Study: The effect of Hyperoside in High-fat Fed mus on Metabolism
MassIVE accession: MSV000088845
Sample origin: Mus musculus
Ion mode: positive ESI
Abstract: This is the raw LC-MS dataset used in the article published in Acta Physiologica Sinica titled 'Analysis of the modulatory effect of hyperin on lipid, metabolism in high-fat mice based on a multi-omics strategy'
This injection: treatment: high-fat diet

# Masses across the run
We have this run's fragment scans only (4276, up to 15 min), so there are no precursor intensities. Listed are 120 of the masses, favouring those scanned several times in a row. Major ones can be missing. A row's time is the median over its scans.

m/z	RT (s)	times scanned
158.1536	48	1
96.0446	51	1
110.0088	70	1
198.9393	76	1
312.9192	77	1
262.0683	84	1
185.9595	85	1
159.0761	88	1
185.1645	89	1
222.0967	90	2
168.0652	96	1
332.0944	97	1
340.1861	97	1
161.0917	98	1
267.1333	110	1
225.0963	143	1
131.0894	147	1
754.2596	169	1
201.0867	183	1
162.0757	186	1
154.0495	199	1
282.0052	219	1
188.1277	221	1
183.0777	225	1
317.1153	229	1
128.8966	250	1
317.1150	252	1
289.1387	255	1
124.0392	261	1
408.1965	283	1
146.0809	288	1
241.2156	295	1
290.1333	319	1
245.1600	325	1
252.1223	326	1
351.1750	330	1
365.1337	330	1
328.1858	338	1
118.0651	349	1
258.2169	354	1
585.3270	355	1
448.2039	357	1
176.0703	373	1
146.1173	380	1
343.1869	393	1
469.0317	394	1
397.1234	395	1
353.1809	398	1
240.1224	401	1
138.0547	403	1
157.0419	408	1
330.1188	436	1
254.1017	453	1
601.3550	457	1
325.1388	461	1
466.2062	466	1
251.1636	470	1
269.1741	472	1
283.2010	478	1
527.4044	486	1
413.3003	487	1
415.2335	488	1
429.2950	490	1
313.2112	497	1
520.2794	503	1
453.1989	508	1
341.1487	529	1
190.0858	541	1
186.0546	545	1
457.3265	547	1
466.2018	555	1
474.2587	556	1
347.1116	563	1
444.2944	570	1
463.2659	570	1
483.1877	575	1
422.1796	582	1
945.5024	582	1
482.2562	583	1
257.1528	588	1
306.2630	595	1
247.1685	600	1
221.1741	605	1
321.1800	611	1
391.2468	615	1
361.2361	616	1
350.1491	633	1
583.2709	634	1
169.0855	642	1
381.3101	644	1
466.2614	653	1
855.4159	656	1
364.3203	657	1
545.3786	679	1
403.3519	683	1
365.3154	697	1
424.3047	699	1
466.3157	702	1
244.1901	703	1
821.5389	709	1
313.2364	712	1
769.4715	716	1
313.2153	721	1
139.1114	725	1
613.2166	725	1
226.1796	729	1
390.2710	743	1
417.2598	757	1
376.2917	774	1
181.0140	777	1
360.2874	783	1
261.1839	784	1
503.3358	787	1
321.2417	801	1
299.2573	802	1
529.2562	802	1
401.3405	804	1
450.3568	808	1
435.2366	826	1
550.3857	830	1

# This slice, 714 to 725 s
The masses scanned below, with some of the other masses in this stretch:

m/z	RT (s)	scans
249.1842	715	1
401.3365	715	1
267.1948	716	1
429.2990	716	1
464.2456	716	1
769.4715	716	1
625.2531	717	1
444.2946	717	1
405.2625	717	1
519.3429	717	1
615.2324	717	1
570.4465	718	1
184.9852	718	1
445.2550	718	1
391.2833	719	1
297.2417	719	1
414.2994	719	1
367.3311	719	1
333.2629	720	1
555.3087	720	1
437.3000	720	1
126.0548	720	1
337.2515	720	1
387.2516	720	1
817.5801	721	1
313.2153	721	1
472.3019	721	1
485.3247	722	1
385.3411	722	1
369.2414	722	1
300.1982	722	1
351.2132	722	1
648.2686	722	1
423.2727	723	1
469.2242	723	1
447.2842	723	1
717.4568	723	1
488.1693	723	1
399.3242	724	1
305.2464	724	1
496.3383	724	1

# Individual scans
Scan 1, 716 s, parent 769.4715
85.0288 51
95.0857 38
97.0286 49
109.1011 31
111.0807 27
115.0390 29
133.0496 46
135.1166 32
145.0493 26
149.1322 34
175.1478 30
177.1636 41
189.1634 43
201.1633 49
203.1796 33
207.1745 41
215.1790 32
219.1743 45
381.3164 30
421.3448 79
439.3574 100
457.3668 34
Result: Likely formula C41H68O13 ([M+H]+, ion C41H69O13+). Class: Prenol lipids.
Peaks:
  85.0288 = C4H5O2+
  95.0857 = C7H11+
  97.0286 = C5H5O2+
  109.1011 = C8H13+
  111.0807 = C7H11O+
  115.0390 = C5H7O3+
  133.0496 = C5H9O4+
  135.1166 = C10H15+
  145.0493 = C6H9O4+
  149.1322 = C11H17+
  175.1478 = C13H19+
  177.1636 = C13H21+
  189.1634 = C14H21+
  201.1633 = C15H21+
  203.1796 = C15H23+
  207.1745 = C14H23O+
  215.1790 = C16H23+
  219.1743 = C15H23O+
  439.3574 = C30H47O2+
  457.3668 = C30H49O3+

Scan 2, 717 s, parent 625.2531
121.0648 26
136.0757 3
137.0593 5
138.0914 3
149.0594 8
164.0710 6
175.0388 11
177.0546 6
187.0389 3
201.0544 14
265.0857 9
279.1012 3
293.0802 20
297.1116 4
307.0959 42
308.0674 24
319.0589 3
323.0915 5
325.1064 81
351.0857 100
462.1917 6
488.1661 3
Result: Likely Grossamide or its isomer, COc1cc(C2Oc3c(OC)cc(C=CC(=O)NCCc4ccc(O)cc4)cc3C2C(=O)NCCc2ccc(O)cc2)ccc1O or a close isomer (C36H36N2O8, [M+H]+). Class: 2-arylbenzofuran flavonoids.
Possible structures for C36H36N2O8 [M+H]+ (probability):
  Grossamide or its isomer, COc1cc(C2Oc3c(OC)cc(C=CC(=O)NCCc4ccc(O)cc4)cc3C2C(=O)NCCc2ccc(O)cc2)ccc1O 37%
  COc1cc(C=C(C(=O)NCCc2ccc(O)cc2)C(=Cc2ccc(O)c(OC)c2)C(=O)NCCc2ccc(O)cc2)ccc1O 5%
  COc1cc(O)cc(C2Oc3c(OC)cc(C=CC(=O)NCCc4ccc(O)cc4)cc3C2C(=O)NCCc2ccc(O)cc2)c1 3%
  other 55%
Peaks:
  121.0648 = C8H9O+
  137.0593 = C8H9O2+
  149.0594 = C9H9O2+
  164.0710 = C9H10NO2+
  175.0388 = C10H7O3+
  177.0546 = C10H9O3+
  201.0544 = C12H9O3+
  265.0857 = C17H13O3+
  293.0802 = C18H13O4+
  307.0959 = C19H15O4+
  308.0674 = C18H12O5+•
  323.0915 = C19H15O5+
  325.1064 = C19H17O5+
  351.0857 = C20H15O6+
  462.1917 = C27H28NO6+

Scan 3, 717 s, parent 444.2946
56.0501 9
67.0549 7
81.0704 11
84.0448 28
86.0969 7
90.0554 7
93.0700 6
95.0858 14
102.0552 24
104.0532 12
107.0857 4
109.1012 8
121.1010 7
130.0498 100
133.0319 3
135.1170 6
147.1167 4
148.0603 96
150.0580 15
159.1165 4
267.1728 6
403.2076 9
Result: [M+H]+ of C23H41NO7; a weak lead is 2-(17-carboxyheptadecanoylamino)pentanedioic acid, O=C(O)CCCCCCCCCCCCCCCCC(=O)NC(CCC(=O)O)C(=O)O or something close to it. Class: Carboxylic acids and derivatives.
Possible structures for C23H41NO7 [M+H]+ (probability):
  2-(17-carboxyheptadecanoylamino)pentanedioic acid, O=C(O)CCCCCCCCCCCCCCCCC(=O)NC(CCC(=O)O)C(=O)O 17%
  O=C(O)CCC(NC(=O)CCCCCCCC1OC1CCCCCCCCO)C(=O)O (in silico) 5%
  CCCCCCC(O)CC1OC1CCCCCCCC(=O)NC(CCC(=O)O)C(=O)O (in silico) 4%
  other 74%
Peaks:
  56.0501 = C3H6N+
  67.0549 = C5H7+
  81.0704 = C6H9+
  84.0448 = C4H6NO+
  86.0969 = C5H12N+
  90.0554 = C3H8NO2+
  93.0700 = C7H9+
  95.0858 = C7H11+
  102.0552 = C4H8NO2+
  109.1012 = C8H13+
  121.1010 = C9H13+
  130.0498 = C5H8NO3+
  135.1170 = C10H15+
  148.0603 = C5H10NO4+

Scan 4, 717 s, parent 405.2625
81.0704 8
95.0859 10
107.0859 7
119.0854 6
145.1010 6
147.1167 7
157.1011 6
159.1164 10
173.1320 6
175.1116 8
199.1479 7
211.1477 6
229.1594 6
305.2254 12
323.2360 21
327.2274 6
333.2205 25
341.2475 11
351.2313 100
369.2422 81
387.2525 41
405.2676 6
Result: Likely formula C24H36O5 ([M+H]+, ion C24H37O5+). Class: Steroids and steroid derivatives.
Possible structures for C24H36O5 [M+H]+ (probability):
  12alpha-hydroxy-3,7-diketocholanic acid, CC(CCC(=O)O)C1CCC2C3C(=O)CC4CC(=O)CCC4(C)C3CC(O)C12C 15%
  3alpha,12alpha-Dihydroxy-6-oxo-5beta-chol-7-en-24-oic Acid, CC(CCC(=O)O)C1CCC2C3=CC(=O)C4CC(O)CCC4(C)C3CC(O)C21C 9%
  6,7-diketolithocholic acid, CC(CCC(=O)O)C1CCC2C3C(=O)C(=O)C4CC(O)CCC4(C)C3CCC12C 4%
  3alpha-Hydroxy-1,7-dioxo-5beta-cholan-24-oic Acid, CC(CCC(=O)O)C1CCC2C3C(=O)CC4CC(O)CC(=O)C4(C)C3CCC12C 4%
  2beta,3beta-Dihydroxy-6-oxo-5alpha-chol-7-en-24-oic acid, CC(CCC(=O)O)C1CCC2C3=CC(=O)C4CC(O)C(O)CC4(C)C3CCC21C 3%
  other 65%
Peaks:
  81.0704 = C6H9+
  95.0859 = C7H11+
  107.0859 = C8H11+
  119.0854 = C9H11+
  145.1010 = C11H13+
  147.1167 = C11H15+
  157.1011 = C12H13+
  159.1164 = C12H15+
  173.1320 = C13H17+
  175.1116 = C12H15O+
  199.1479 = C15H19+
  211.1477 = C16H19+
  229.1594 = C16H21O+
  305.2254 = C23H29+
  323.2360 = C23H31O+
  333.2205 = C24H29O+
  341.2475 = C23H33O2+
  351.2313 = C24H31O2+
  369.2422 = C24H33O3+
  387.2525 = C24H35O4+
  405.2676 = C24H37O5+ precursor

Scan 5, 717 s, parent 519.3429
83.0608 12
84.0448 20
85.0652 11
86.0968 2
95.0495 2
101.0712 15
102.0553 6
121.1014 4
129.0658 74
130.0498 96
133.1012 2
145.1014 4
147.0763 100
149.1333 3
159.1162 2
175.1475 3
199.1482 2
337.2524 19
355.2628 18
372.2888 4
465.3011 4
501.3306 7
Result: The ion is C29H47N2O6+. Class: Steroids and steroid derivatives.
Peaks:
  83.0608 = C4H7N2+
  84.0448 = C4H6NO+
  85.0652 = C5H9O+
  101.0712 = C4H9N2O+
  102.0553 = C4H8NO2+
  129.0658 = C5H9N2O2+
  130.0498 = C5H8NO3+
  147.0763 = C5H11N2O3+
  337.2524 = C24H33O+
  355.2628 = C24H35O2+
  372.2888 = C24H38NO2+

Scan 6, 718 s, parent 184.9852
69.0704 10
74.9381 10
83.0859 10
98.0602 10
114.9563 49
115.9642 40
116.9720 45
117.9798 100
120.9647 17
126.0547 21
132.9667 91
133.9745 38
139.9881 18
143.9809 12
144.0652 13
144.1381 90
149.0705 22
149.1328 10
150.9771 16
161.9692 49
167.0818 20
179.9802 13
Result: Likely inorganic or metal-containing ion.

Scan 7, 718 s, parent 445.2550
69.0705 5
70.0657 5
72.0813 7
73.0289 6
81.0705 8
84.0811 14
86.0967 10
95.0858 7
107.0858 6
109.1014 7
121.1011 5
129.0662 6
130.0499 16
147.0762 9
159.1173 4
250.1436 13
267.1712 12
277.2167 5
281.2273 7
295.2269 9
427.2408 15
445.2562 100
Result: Small ions: 159.1173 C12H15+, 147.0762 C5H11N2O3+, 130.0499 C5H8NO3+, 129.0662 C5H9N2O2+, 121.1011 C9H13+, 109.1014 C8H13+, 107.0858 C8H11+, 95.0858 C7H11+, 86.0967 C5H12N+, 84.0811 C5H10N+. Often a marker: 86.0967 (leucine or isoleucine immonium), 84.0811 (lysine or pipecolate immonium); isomers are possible. No confident formula. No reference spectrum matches.

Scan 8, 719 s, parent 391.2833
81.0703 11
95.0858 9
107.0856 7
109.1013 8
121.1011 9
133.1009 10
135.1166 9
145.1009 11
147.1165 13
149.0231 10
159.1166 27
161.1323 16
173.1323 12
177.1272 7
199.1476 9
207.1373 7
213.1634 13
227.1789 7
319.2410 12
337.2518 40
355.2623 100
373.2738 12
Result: Likely formula C24H38O4 ([M+H]+, ion C24H39O4+). Class: Steroids and steroid derivatives.
Possible structures for C24H38O4 [M+H]+ (probability):
  CC(CCC(=O)O)C1CCC2C3CC(=O)C4CC(O)CCC4(C)C3CCC12C 9%
  3beta,7beta-Dihydroxychol-5-en-24-oic Acid, CC(CCC(=O)O)C1CCC2C3C(O)C=C4CC(O)CCC4(C)C3CCC12C 5%
  other 86%
Peaks:
  81.0703 = C6H9+
  95.0858 = C7H11+
  107.0856 = C8H11+
  109.1013 = C8H13+
  121.1011 = C9H13+
  133.1009 = C10H13+
  135.1166 = C10H15+
  145.1009 = C11H13+
  147.1165 = C11H15+
  149.0231 = C8H5O3+
  159.1166 = C12H15+
  161.1323 = C12H17+
  173.1323 = C13H17+
  177.1272 = C12H17O+
  199.1476 = C15H19+
  207.1373 = C13H19O2+
  213.1634 = C16H21+
  227.1789 = C17H23+
  319.2410 = C24H31+
  337.2518 = C24H33O+
  355.2623 = C24H35O2+
  373.2738 = C24H37O3+

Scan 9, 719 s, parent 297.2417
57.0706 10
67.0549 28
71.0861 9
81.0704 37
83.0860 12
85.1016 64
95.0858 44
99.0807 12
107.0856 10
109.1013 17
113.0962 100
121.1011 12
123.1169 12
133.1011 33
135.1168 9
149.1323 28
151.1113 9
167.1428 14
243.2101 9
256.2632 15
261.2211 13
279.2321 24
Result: Likely formula C18H32O3 ([M+H]+, ion C18H33O3+). Class: Fatty Acyls.
Peaks:
  57.0706 = C4H9+
  67.0549 = C5H7+
  71.0861 = C5H11+
  81.0704 = C6H9+
  83.0860 = C6H11+
  85.1016 = C6H13+
  95.0858 = C7H11+
  99.0807 = C6H11O+
  107.0856 = C8H11+
  109.1013 = C8H13+
  113.0962 = C7H13O+
  121.1011 = C9H13+
  123.1169 = C9H15+
  133.1011 = C10H13+
  135.1168 = C10H15+
  149.1323 = C11H17+
  151.1113 = C10H15O+
  167.1428 = C11H19O+
  243.2101 = C18H27+
  261.2211 = C18H29O+
  279.2321 = C18H31O2+

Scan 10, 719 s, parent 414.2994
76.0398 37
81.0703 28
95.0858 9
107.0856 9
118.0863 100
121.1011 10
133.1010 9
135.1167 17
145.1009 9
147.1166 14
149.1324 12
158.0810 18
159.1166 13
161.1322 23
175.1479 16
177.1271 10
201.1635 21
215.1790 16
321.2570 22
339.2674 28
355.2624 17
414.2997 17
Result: The ion is C26H40NO3+. Class: Steroids and steroid derivatives.
Peaks:
  76.0398 = C2H6NO2+
  81.0703 = C6H9+
  95.0858 = C7H11+
  107.0856 = C8H11+
  118.0863 = C5H12NO2+
  121.1011 = C9H13+
  133.1010 = C10H13+
  135.1167 = C10H15+
  145.1009 = C11H13+
  147.1166 = C11H15+
  149.1324 = C11H17+
  158.0810 = C7H12NO3+
  159.1166 = C12H15+
  161.1322 = C12H17+
  175.1479 = C13H19+
  177.1271 = C12H17O+
  201.1635 = C15H21+
  215.1790 = C16H23+
  321.2570 = C24H33+
  339.2674 = C24H35O+
  355.2624 = C24H35O2+
  414.2997 = C26H40NO3+ precursor

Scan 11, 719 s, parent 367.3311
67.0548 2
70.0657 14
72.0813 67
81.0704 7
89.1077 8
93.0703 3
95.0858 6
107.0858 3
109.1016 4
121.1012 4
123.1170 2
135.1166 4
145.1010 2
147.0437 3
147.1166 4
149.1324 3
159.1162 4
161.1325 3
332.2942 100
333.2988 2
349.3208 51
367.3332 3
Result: Tentatively the lipid FA 18:2;O amide of putrescine (C22H42N2O2, [M+H]+).
Peaks:
  70.0657 = C4H8N+
  72.0813 = C4H10N+
  81.0704 = C6H9+
  89.1077 = C4H13N2+
  95.0858 = C7H11+
  135.1166 = C10H15+
  332.2942 = C22H38NO+
  349.3208 = C22H41N2O+
  367.3332 = C22H43N2O2+ precursor

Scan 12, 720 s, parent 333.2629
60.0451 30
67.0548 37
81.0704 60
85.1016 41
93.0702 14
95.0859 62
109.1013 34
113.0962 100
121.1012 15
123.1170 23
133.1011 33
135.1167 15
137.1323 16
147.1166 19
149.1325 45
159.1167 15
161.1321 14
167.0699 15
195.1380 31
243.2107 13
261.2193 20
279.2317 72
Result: Likely formula C18H36O5 ([M+H]+, ion C18H37O5+). Class: Fatty Acyls.
Possible structures for C18H36O5 [M+H]+ (probability):
  CCCCCC(O)C(O)CC(O)CCCCCCCCC(=O)O (in silico) 5%
  9,10,13-trihydroxystearic acid, CCCCCC(O)CCC(O)C(O)CCCCCCCC(=O)O 4%
  9,12,13-trihydroxyoctadecanoic acid, CCCCCC(O)C(O)CCC(O)CCCCCCCC(=O)O (in silico) 3%
  other 88%
Peaks:
  67.0548 = C5H7+
  81.0704 = C6H9+
  85.1016 = C6H13+
  93.0702 = C7H9+
  95.0859 = C7H11+
  109.1013 = C8H13+
  113.0962 = C7H13O+
  121.1012 = C9H13+
  123.1170 = C9H15+
  133.1011 = C10H13+
  135.1167 = C10H15+
  137.1323 = C10H17+
  147.1166 = C11H15+
  149.1325 = C11H17+
  159.1167 = C12H15+
  161.1321 = C12H17+
  243.2107 = C18H27+
  279.2317 = C18H31O2+

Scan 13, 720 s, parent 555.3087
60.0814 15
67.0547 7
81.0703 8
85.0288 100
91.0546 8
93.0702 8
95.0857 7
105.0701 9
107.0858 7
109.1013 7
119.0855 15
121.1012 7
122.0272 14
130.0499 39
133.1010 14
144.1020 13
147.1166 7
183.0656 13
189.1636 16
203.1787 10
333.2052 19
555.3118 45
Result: Candidate ion formulas, none certain: C28H47N2O7S+, score 0.58. If C28H47N2O7S+: peaks explained: 333.2052 C20H29O4+, 203.1787 C15H23+, 189.1636 C14H21+, 183.0656 C9H11O4+, 147.1166 C11H15+, 144.1020 C7H14NO2+, 133.1010 C10H13+, 130.0499 C5H8NO3+, 122.0272 C3H8NO2S+, 121.1012 C9H13+, 119.0855 C9H11+, 109.1013 C8H13+, 107.0858 C8H11+, 105.0701 C8H9+, 95.0857 C7H11+, 93.0702 C7H9+, 91.0546 C7H7+, 85.0288 C4H5O2+, 81.0703 C6H9+, 67.0547 C5H7+, 60.0814 C3H10N+. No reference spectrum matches.

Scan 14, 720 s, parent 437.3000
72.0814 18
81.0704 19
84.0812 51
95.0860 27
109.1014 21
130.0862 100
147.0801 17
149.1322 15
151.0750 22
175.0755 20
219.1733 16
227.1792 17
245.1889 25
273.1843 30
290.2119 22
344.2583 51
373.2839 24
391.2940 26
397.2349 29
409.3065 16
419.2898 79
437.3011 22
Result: Likely formula C24H40N2O5 ([M+H]+, ion C24H41N2O5+).
Peaks:
  72.0814 = C4H10N+
  81.0704 = C6H9+
  84.0812 = C5H10N+
  95.0860 = C7H11+
  109.1014 = C8H13+
  130.0862 = C6H12NO2+
  147.0801 = C10H11O+
  149.1322 = C11H17+
  151.0750 = C9H11O2+
  175.0755 = C11H11O2+
  227.1792 = C17H23+
  273.1843 = C18H25O2+
  290.2119 = C18H28NO2+
  344.2583 = C22H34NO2+
  373.2839 = C23H37N2O2+
  409.3065 = C23H41N2O4+
  419.2898 = C24H39N2O4+
  437.3011 = C24H41N2O5+ precursor

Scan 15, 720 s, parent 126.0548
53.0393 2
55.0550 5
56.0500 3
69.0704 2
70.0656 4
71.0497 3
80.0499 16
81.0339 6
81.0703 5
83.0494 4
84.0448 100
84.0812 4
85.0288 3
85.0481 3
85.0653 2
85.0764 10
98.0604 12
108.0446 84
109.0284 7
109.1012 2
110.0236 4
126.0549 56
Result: The ion is C6H8NO2+.
Peaks:
  55.0550 = C4H7+
  80.0499 = C5H6N+
  81.0339 = C5H5O+
  84.0448 = C4H6NO+
  98.0604 = C5H8NO+
  108.0446 = C6H6NO+
  109.0284 = C6H5O2+
  110.0236 = C5H4NO2+
  126.0549 = C6H8NO2+ precursor

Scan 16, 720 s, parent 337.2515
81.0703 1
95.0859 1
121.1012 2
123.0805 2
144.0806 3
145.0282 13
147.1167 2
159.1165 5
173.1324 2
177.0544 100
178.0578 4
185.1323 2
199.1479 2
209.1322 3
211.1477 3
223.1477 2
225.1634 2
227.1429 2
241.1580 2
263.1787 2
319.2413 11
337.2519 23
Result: Ion formula probably C24H33O+. Possibly formed in the source. Much of the strong signal is not assigned to this ion.

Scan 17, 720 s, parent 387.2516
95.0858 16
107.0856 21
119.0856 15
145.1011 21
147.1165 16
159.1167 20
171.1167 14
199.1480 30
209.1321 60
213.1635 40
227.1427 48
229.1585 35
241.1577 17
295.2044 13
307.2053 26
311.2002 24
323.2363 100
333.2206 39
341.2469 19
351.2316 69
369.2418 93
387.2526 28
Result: Level 3: related to the [M+H-H2O]+ ion of Dehydrocholic acid, CC(CCC(=O)O)C1CCC2C3C(=O)CC4CC(=O)CCC4(C)C3CC(=O)C12C, with +H2 (+2.0157 Da). 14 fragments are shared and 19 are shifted. Ion formula C24H35O4+. Treat the relationship as a lead only.
Peaks:
  95.0858 = C7H11+
  107.0856 = C8H11+
  119.0856 = C9H11+
  145.1011 = C11H13+
  147.1165 = C11H15+
  159.1167 = C12H15+
  199.1480 = C15H19+
  209.1321 = C16H17+
  213.1635 = C16H21+
  227.1427 = C16H19O+
  229.1585 = C16H21O+
  307.2053 = C22H27O+
  311.2002 = C21H27O2+
  323.2363 = C23H31O+
  333.2206 = C24H29O+
  341.2469 = C23H33O2+
  351.2316 = C24H31O2+
  369.2418 = C24H33O3+
  387.2526 = C24H35O4+ precursor

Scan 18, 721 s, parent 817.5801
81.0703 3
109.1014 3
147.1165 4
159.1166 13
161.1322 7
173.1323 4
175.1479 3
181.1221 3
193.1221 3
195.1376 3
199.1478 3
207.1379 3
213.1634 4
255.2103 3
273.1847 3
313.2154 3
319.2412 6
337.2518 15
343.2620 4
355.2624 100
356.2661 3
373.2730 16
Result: The ion is C48H81O10+. Class: Steroids and steroid derivatives.
Peaks:
  147.1165 = C11H15+
  159.1166 = C12H15+
  161.1322 = C12H17+
  173.1323 = C13H17+
  319.2412 = C24H31+
  337.2518 = C24H33O+
  355.2624 = C24H35O2+
  373.2730 = C24H37O3+

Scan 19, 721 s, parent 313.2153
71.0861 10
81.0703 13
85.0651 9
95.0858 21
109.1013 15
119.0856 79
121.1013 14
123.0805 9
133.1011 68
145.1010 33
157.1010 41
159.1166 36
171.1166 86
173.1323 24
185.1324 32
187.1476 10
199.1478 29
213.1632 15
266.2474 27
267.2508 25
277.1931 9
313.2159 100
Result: Ion formula probably C21H29O2+.
Peaks:
  71.0861 = C5H11+
  81.0703 = C6H9+
  85.0651 = C5H9O+
  95.0858 = C7H11+
  109.1013 = C8H13+
  119.0856 = C9H11+
  121.1013 = C9H13+
  123.0805 = C8H11O+
  133.1011 = C10H13+
  145.1010 = C11H13+
  157.1010 = C12H13+
  159.1166 = C12H15+
  171.1166 = C13H15+
  173.1323 = C13H17+
  185.1324 = C14H17+
  187.1476 = C14H19+
  199.1478 = C15H19+
  213.1632 = C16H21+
  313.2159 = C21H29O2+ precursor

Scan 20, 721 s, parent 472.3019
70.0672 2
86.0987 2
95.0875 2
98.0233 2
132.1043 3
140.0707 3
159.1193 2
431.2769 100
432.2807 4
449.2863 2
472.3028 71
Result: Candidate ion formulas, none certain: C21H47NO8P+, score 0.26. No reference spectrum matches.

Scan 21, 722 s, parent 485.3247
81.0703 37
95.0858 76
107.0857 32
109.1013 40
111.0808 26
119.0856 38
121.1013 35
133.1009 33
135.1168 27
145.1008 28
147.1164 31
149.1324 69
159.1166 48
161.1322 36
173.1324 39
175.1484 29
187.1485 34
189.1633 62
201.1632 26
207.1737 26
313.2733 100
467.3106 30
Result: Small ions: 173.1324 C13H17+, 161.1322 C12H17+, 159.1166 C12H15+, 149.1324 C11H17+, 147.1164 C11H15+, 145.1008 C11H13+, 135.1168 C10H15+, 133.1009 C10H13+, 121.1013 C9H13+, 119.0856 C9H11+, 111.0808 C7H11O+, 109.1013 C8H13+, 107.0857 C8H11+, 95.0858 C7H11+, 81.0703 C6H9+. No confident formula. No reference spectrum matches.

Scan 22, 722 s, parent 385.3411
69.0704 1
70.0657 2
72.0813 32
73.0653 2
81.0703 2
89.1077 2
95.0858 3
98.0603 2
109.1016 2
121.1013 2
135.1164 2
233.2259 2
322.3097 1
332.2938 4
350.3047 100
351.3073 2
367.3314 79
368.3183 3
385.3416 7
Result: Likely formula C22H44N2O3 ([M+H]+, ion C22H45N2O3+).
Peaks:
  72.0813 = C4H10N+
  350.3047 = C22H40NO2+
  367.3314 = C22H43N2O2+
  385.3416 = C22H45N2O3+ precursor

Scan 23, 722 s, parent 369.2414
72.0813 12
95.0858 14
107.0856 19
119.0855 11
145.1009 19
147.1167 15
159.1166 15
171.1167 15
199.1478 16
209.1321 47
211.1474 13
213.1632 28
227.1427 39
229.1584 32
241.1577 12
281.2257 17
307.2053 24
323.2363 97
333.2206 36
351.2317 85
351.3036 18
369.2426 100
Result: The ion is C24H33O3+. Class: Steroids and steroid derivatives.
Peaks:
  95.0858 = C7H11+
  107.0856 = C8H11+
  119.0855 = C9H11+
  145.1009 = C11H13+
  147.1167 = C11H15+
  159.1166 = C12H15+
  171.1167 = C13H15+
  199.1478 = C15H19+
  209.1321 = C16H17+
  211.1474 = C16H19+
  213.1632 = C16H21+
  227.1427 = C16H19O+
  229.1584 = C16H21O+
  241.1577 = C17H21O+
  281.2257 = C21H29+
  307.2053 = C22H27O+
  323.2363 = C23H31O+
  333.2206 = C24H29O+
  351.2317 = C24H31O2+
  369.2426 = C24H33O3+ precursor

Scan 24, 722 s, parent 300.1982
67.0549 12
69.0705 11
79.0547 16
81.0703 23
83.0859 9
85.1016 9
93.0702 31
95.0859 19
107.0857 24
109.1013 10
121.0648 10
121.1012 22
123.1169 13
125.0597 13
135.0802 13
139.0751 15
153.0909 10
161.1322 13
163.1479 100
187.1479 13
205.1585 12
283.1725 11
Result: The ion is C16H30NO2S+.
Peaks:
  67.0549 = C5H7+
  69.0705 = C5H9+
  79.0547 = C6H7+
  81.0703 = C6H9+
  83.0859 = C6H11+
  85.1016 = C6H13+
  93.0702 = C7H9+
  95.0859 = C7H11+
  107.0857 = C8H11+
  109.1013 = C8H13+
  121.0648 = C8H9O+
  121.1012 = C9H13+
  123.1169 = C9H15+
  125.0597 = C7H9O2+
  135.0802 = C9H11O+
  139.0751 = C8H11O2+
  153.0909 = C9H13O2+
  161.1322 = C12H17+
  163.1479 = C12H19+
  187.1479 = C14H19+
  205.1585 = C14H21O+
  283.1725 = C16H27O2S+

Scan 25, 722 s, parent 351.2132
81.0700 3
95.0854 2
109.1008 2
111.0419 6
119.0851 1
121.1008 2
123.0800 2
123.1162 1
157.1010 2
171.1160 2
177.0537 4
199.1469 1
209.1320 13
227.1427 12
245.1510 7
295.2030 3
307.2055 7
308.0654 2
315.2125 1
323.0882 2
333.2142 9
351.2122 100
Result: Ion formula probably C18H32NaO5+. The call may need more than this one scan.
Peaks:
  81.0700 = C6H9+
  95.0854 = C7H11+
  109.1008 = C8H13+
  111.0419 = C4H8NaO2+
  119.0851 = C9H11+
  121.1008 = C9H13+
  123.0800 = C8H11O+
  123.1162 = C9H15+
  157.1010 = C12H13+
  171.1160 = C13H15+
  209.1320 = C16H17+
  227.1427 = C16H19O+
  245.1510 = C14H22NaO2+
  351.2122 = C18H32NaO5+ precursor

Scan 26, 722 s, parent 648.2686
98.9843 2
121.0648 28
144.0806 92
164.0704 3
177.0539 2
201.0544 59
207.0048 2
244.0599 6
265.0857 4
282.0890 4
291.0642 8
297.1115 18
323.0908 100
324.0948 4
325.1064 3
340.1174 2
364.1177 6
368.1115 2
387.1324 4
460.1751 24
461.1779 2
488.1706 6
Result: Small ions: 144.0806 C10H10N+, 121.0648 C8H9O+. No confident formula. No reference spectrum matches.

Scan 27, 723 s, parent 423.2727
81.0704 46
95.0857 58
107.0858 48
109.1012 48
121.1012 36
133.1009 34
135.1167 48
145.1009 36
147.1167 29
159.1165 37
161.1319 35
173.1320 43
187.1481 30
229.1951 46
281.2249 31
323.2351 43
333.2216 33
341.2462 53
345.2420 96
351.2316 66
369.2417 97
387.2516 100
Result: Likely formula C24H38O6 ([M+H]+, ion C24H39O6+).
Peaks:
  81.0704 = C6H9+
  95.0857 = C7H11+
  107.0858 = C8H11+
  109.1012 = C8H13+
  121.1012 = C9H13+
  133.1009 = C10H13+
  135.1167 = C10H15+
  145.1009 = C11H13+
  147.1167 = C11H15+
  159.1165 = C12H15+
  161.1319 = C12H17+
  173.1320 = C13H17+
  187.1481 = C14H19+
  229.1951 = C17H25+
  333.2216 = C24H29O+
  345.2420 = C22H33O3+
  351.2316 = C24H31O2+
  369.2417 = C24H33O3+

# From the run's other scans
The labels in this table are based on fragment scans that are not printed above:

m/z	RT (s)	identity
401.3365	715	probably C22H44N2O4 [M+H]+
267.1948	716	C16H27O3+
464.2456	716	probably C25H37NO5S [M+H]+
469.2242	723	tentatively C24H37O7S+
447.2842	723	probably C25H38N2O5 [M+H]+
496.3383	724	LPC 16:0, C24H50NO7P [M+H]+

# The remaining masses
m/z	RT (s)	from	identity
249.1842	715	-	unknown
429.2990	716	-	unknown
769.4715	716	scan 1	probably C41H68O13 [M+H]+
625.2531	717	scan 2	likely Grossamide or its isomer, C36H36N2O8 [M+H]+
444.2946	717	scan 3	tentatively 2-(17-carboxyheptadecanoylamino)pentanedioic acid or an isomer, C23H41NO7 [M+H]+
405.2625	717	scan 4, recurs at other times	probably C24H36O5 [M+H]+ (perhaps background, or a peak's tail)
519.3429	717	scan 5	C29H47N2O6+
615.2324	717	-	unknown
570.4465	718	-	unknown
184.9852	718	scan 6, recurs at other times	probably an inorganic or metal-containing ion (perhaps background, or a peak's tail)
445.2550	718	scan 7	unknown
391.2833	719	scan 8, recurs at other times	probably C24H38O4 [M+H]+ (perhaps background, or a peak's tail)
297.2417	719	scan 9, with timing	probably [M+H-2H2O]+ of the molecule that gives 333.2629 (C18H36O5)
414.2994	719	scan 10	C26H40NO3+
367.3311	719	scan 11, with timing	tentatively FA 18:2;O amide of putrescine, C22H42N2O2 [M+H]+, though it may just be [M+H-H2O]+ of the molecule that gives 385.3411 (C22H44N2O3)
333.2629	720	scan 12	probably C18H36O5 [M+H]+
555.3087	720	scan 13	unknown
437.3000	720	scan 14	probably C24H40N2O5 [M+H]+
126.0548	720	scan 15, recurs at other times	C6H8NO2+ (perhaps background, or a peak's tail)
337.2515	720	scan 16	tentatively C24H33O+ (the spectrum may be mixed)
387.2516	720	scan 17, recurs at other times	C24H35O4+ (perhaps background, or a peak's tail)
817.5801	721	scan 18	C48H81O10+
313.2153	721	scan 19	tentatively C21H29O2+
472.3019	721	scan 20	unknown
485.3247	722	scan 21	unknown
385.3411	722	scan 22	probably C22H44N2O3 [M+H]+
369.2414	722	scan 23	C24H33O3+
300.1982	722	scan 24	C16H30NO2S+
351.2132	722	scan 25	tentatively C18H32NaO5+
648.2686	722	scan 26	unknown
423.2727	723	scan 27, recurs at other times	probably C24H38O6 [M+H]+ (perhaps background, or a peak's tail)
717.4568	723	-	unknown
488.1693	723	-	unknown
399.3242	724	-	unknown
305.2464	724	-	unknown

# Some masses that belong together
- At 720 s, 2 masses probably come from one molecule, C18H36O5: 333.2629 [M+H]+ and 297.2417 [M+H-2H2O]+.